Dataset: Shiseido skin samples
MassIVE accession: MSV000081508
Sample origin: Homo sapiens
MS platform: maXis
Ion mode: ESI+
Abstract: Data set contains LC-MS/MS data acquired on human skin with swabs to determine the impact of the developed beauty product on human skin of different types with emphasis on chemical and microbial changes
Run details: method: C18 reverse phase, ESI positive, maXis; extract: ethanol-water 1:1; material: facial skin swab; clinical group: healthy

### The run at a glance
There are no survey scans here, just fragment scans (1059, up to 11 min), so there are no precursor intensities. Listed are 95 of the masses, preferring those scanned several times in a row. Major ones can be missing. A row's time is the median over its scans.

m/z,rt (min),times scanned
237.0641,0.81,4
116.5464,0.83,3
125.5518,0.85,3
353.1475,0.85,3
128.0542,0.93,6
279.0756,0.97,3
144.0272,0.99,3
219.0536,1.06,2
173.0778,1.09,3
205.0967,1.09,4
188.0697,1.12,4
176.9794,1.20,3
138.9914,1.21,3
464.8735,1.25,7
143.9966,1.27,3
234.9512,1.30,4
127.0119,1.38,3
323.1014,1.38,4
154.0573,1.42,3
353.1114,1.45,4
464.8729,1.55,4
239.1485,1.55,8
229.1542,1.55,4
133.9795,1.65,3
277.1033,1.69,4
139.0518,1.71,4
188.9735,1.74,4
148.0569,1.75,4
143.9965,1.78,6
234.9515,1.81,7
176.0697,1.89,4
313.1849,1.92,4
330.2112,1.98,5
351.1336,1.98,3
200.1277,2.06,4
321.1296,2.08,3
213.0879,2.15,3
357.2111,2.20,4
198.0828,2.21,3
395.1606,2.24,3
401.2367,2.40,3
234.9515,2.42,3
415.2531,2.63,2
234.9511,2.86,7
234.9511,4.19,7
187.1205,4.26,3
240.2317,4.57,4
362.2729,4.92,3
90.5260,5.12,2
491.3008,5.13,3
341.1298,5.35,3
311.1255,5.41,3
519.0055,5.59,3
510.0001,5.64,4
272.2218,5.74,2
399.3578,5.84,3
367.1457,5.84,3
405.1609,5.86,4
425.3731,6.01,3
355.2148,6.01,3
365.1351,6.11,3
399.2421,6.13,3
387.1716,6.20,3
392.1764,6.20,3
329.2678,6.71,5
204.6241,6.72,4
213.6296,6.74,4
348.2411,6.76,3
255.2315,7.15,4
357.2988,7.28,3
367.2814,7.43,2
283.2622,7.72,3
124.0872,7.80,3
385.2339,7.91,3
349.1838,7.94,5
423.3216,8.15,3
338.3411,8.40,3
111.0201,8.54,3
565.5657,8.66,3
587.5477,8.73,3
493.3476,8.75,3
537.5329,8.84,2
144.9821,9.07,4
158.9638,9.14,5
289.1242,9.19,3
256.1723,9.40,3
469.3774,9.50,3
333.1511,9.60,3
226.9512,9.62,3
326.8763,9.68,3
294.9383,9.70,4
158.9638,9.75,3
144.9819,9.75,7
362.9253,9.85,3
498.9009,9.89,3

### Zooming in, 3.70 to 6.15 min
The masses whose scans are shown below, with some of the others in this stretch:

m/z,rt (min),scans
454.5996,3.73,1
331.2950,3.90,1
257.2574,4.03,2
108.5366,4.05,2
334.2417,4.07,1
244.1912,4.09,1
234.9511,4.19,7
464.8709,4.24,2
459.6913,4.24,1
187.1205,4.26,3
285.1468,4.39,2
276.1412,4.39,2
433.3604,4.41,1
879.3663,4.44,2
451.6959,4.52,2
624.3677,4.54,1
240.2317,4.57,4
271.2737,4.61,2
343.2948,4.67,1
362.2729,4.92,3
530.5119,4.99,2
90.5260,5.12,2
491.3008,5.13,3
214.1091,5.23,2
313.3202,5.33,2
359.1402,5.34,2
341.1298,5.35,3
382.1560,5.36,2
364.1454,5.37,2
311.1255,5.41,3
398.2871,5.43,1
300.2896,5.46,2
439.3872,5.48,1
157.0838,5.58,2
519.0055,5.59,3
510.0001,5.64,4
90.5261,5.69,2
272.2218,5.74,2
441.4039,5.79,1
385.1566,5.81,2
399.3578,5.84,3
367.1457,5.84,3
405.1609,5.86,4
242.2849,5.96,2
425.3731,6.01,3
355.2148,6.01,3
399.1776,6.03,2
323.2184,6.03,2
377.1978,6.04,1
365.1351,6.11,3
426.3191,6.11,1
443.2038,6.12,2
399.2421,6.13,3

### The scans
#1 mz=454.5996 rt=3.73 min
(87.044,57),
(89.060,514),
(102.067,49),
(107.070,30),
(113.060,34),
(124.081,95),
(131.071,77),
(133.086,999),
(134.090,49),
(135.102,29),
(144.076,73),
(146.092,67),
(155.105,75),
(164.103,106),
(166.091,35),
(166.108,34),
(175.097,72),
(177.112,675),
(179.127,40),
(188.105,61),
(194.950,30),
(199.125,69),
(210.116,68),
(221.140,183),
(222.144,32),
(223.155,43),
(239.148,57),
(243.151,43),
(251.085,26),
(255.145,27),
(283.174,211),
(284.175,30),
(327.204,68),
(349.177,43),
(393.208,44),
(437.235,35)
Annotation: Small ions: 89.060 C4H9O2+, 87.044 C4H7O2+.

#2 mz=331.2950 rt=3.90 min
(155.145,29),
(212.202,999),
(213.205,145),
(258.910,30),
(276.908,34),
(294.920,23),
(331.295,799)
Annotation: Ranked ion formulas (unconfirmed): C18H39N2O3+, score 0.27.

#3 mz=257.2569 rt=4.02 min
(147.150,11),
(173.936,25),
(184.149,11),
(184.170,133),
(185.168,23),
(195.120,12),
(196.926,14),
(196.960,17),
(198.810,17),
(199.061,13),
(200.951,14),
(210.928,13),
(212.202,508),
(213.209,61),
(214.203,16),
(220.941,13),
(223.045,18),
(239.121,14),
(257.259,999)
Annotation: Ranked ion formulas (unconfirmed): C15H33N2O+, score 0.11.

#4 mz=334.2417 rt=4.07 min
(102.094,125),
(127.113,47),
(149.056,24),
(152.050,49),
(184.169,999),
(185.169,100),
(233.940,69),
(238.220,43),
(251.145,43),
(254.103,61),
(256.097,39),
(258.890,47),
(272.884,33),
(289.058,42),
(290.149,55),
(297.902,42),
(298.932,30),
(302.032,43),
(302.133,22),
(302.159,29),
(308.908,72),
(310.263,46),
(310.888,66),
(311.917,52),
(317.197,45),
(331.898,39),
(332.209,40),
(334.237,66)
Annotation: Ranked ion formulas (unconfirmed): C20H32NO3+, score 0.09.

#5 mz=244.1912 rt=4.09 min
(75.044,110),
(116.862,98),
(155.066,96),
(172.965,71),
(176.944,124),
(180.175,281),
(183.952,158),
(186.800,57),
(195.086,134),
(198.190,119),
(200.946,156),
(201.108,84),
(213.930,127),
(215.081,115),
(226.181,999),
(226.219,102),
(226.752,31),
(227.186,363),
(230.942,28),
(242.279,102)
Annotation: Ion formula C13H26NO3+; adduct and structure open.
Peaks:
75.044 = C3H7O2+
180.175 = C12H22N+
226.181 = C13H24NO2+

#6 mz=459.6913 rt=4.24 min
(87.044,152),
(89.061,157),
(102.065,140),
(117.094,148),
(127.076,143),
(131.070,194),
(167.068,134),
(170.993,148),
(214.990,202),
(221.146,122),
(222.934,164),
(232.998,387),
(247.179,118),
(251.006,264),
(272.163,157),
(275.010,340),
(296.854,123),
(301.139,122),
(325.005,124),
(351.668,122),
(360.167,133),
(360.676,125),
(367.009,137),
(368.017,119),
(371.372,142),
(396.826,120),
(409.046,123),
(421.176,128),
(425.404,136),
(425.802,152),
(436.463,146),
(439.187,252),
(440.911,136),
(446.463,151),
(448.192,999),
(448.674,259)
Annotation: Small ions: 89.061 C4H9O2+, 87.044 C4H7O2+.

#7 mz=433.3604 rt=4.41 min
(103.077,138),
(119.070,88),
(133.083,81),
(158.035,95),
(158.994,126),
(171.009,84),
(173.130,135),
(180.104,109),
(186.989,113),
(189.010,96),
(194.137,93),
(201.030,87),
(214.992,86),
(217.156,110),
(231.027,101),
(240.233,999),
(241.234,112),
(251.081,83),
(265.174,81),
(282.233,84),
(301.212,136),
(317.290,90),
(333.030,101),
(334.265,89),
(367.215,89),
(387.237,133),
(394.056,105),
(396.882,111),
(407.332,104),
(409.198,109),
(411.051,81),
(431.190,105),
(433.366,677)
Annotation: Small ions: 119.070 C5H11O3+, 103.077 C5H11O2+.

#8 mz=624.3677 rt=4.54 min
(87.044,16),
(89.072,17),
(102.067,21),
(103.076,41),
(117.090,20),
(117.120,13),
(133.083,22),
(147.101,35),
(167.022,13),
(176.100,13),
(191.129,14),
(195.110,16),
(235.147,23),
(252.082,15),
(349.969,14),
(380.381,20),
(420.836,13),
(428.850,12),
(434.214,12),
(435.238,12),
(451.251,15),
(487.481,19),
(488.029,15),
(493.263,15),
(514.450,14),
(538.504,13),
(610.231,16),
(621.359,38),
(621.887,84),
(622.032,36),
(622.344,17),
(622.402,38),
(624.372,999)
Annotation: Small ions: 89.072 C3H9N2O+, 87.044 C4H7O2+.

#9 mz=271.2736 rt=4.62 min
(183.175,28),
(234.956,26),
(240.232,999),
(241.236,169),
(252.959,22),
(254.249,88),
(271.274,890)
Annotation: C16H35N2O+; most likely C16H34N2O as [M+H]+. No structure assigned.
Peaks:
240.232 = C15H30NO+
254.249 = C16H32NO+
271.274 = C16H35N2O+ (precursor)

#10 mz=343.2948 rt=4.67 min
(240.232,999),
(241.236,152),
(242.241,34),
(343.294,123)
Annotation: Ion formula C19H39N2O3+; adduct and structure open. Class: Carboxylic acids and derivatives. A better scan would help confirm this.
Peaks:
240.232 = C15H30NO+
343.294 = C19H39N2O3+ (precursor)

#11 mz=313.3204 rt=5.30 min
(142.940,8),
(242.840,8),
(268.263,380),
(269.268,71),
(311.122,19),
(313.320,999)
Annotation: Tentative composition C19H41N2O+. A better scan would help confirm this.
Candidates for C19H40N2O [M+H]+, with the chance of each:
0.12 N-[3-(dimethylamino)propyl]tetradecanamide, CCCCCCCCCCCCCC(=O)NCCCN(C)C
0.06 N-[2-(dimethylamino)ethyl]pentadecanamide, CCCCCCCCCCCCCCC(=O)NCCN(C)C
0.82 other
Peaks:
268.263 = C17H34NO+
313.320 = C19H41N2O+ (precursor)

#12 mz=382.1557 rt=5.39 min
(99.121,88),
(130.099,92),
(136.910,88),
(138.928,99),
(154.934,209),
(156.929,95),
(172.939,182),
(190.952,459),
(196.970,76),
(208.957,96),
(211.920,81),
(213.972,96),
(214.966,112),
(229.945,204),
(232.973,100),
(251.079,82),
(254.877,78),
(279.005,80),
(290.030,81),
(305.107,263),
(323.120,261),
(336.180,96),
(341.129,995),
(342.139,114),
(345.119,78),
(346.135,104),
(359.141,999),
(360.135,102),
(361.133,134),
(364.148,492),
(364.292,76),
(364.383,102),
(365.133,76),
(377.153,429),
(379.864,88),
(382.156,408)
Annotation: Mass differences fit H2O to 364.148, 2 H2O to 346.135.

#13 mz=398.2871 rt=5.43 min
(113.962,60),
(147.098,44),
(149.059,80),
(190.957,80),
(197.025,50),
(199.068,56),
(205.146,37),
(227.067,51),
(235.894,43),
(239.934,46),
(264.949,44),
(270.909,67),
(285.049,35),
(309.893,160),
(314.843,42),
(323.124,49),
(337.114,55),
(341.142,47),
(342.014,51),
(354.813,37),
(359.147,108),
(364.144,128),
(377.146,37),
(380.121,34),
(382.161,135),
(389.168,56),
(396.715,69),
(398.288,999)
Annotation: Ion formula C20H41NNaO5+; adduct and structure open. This ion alone may not settle the call.

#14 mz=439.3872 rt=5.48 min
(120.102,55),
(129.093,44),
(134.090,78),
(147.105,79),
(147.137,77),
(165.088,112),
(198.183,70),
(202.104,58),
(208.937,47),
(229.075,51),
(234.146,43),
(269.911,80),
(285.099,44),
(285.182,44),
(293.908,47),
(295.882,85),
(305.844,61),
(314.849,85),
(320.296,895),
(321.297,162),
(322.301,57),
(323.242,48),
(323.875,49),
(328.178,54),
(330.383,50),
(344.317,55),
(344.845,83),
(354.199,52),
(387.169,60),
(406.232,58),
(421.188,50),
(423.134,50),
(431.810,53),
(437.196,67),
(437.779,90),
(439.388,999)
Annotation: [M]+ of C26H51N2O3; a weak lead is CCCCCC=CCC=CCCCCCCCC(=O)NCCC[N+](C)(C)CC(O)CO or something close to it. A better scan would help confirm this.
Peaks:
120.102 = C5H14NO2+
147.137 = C8H19O2+
198.183 = C12H24NO+
234.146 = C14H20NO2+
320.296 = C21H38NO+
344.317 = C20H42NO3+
439.388 = C26H51N2O3+ (precursor)

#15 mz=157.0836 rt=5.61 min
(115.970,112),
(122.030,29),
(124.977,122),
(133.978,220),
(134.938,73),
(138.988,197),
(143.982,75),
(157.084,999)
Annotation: Reads as inorganic or metal-containing ion.

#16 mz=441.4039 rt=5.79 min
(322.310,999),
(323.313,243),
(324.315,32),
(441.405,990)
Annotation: Ranked ion formulas (unconfirmed): C26H53N2O3+, score 0.18.

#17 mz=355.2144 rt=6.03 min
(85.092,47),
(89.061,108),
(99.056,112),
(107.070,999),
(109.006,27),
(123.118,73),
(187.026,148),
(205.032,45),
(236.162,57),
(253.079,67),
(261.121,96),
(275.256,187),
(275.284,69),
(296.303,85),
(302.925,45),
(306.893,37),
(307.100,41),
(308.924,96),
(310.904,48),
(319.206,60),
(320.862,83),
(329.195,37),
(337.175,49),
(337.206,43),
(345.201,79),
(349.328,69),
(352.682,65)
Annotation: Likely 2-(2-dodecoxyethoxy)ethyl hydrogen sulfate, CCCCCCCCCCCCOCCOCCOS(=O)(=O)O or a close isomer (C16H34O6S, [M+H]+). Class: Organic sulfuric acids and derivatives. A better scan would help confirm this.
Peaks:
89.061 = C4H9O2+
107.070 = C4H11O3+
123.118 = C9H15+
275.256 = C16H35O3+
337.206 = C16H33O5S+

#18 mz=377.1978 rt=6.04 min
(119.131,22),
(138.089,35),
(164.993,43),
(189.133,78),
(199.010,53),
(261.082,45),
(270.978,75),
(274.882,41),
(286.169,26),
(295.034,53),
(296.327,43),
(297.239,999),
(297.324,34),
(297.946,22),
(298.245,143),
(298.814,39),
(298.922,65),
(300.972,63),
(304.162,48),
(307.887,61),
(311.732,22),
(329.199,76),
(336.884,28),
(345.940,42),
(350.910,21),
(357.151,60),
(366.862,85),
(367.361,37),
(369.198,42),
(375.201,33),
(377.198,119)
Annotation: Appears at about the same time as scan 17, and together they fit one molecule, C16H34O6S, as [M+H]+ there and [M+Na]+ here. The ion is then C16H34NaO6S+.
Candidates for C16H34O6S [M+Na]+, with the chance of each:
0.28 2-(2-dodecoxyethoxy)ethyl hydrogen sulfate, CCCCCCCCCCCCOCCOCCOS(=O)(=O)O
0.72 other
Peaks:
189.133 = C10H21OS+
297.239 = C16H34NaO3+
377.198 = C16H34NaO6S+ (precursor)

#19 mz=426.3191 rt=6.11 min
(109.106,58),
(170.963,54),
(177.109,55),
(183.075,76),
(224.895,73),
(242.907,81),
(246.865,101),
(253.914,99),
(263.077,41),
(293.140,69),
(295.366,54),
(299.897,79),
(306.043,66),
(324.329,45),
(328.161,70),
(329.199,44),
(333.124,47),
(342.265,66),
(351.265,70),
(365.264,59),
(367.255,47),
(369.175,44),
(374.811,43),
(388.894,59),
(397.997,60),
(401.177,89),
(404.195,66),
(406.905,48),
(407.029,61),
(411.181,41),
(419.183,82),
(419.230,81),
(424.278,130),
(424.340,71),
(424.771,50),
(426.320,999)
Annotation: Tentative composition C22H45NNaO5+. This ion alone may not settle the call.

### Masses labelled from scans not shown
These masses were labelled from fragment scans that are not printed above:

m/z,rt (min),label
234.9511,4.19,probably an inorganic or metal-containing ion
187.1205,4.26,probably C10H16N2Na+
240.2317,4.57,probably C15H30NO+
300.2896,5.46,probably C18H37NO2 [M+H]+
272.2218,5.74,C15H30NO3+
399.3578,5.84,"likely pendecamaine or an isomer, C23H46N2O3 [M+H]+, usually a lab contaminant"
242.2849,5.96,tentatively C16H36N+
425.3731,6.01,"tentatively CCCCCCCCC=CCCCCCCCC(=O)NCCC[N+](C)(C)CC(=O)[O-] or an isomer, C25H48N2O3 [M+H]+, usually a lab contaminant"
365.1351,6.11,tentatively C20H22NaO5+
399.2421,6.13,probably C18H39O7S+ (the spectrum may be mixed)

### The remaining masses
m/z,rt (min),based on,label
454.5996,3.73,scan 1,no label
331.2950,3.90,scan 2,no label
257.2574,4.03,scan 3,no label
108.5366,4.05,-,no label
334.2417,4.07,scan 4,no label
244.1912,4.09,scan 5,C13H26NO3+
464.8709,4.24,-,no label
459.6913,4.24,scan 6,no label
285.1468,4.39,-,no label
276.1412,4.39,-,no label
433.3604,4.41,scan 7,no label
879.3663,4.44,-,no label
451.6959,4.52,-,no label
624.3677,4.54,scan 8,no label
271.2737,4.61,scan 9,probably C16H34N2O [M+H]+
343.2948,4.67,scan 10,probably C19H39N2O3+
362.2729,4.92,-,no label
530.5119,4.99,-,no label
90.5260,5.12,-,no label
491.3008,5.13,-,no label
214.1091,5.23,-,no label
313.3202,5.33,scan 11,tentatively C19H41N2O+
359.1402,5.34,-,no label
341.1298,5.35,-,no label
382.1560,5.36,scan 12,no label
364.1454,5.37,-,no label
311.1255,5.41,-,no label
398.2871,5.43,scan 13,probably C20H41NNaO5+
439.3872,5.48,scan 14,"tentatively CCCCCC=CCC=CCCCCCCCC(=O)NCCC[N+](C)(C)CC(O)CO or an isomer, C26H51N2O3 [M]+, usually a lab contaminant"
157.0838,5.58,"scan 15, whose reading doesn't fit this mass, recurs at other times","no label (perhaps background, or a peak's tail)"
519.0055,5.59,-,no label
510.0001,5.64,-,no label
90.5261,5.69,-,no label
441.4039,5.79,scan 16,no label
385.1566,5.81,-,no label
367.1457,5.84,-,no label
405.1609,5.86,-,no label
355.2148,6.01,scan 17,"likely 2-(2-dodecoxyethoxy)ethyl hydrogen sulfate or an isomer, C16H34O6S [M+H]+, usually a lab contaminant"
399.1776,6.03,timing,"probably [M+2Na-H]+ of the molecule that gives 355.2148 (likely 2-(2-dodecoxyethoxy)ethyl hydrogen sulfate or an isomer), usually a lab contaminant"
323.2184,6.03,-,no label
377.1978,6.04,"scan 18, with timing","probably [M+Na]+ of the molecule that gives 355.2148 (likely 2-(2-dodecoxyethoxy)ethyl hydrogen sulfate or an isomer), usually a lab contaminant"
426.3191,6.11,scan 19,tentatively C22H45NNaO5+
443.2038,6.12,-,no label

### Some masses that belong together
- At 6.01 min, 3 masses probably come from one molecule, likely 2-(2-dodecoxyethoxy)ethyl hydrogen sulfate or an isomer (C16H34O6S), usually a lab contaminant: 355.2148 [M+H]+, 377.1978 [M+Na]+ and 399.1776 [M+2Na-H]+.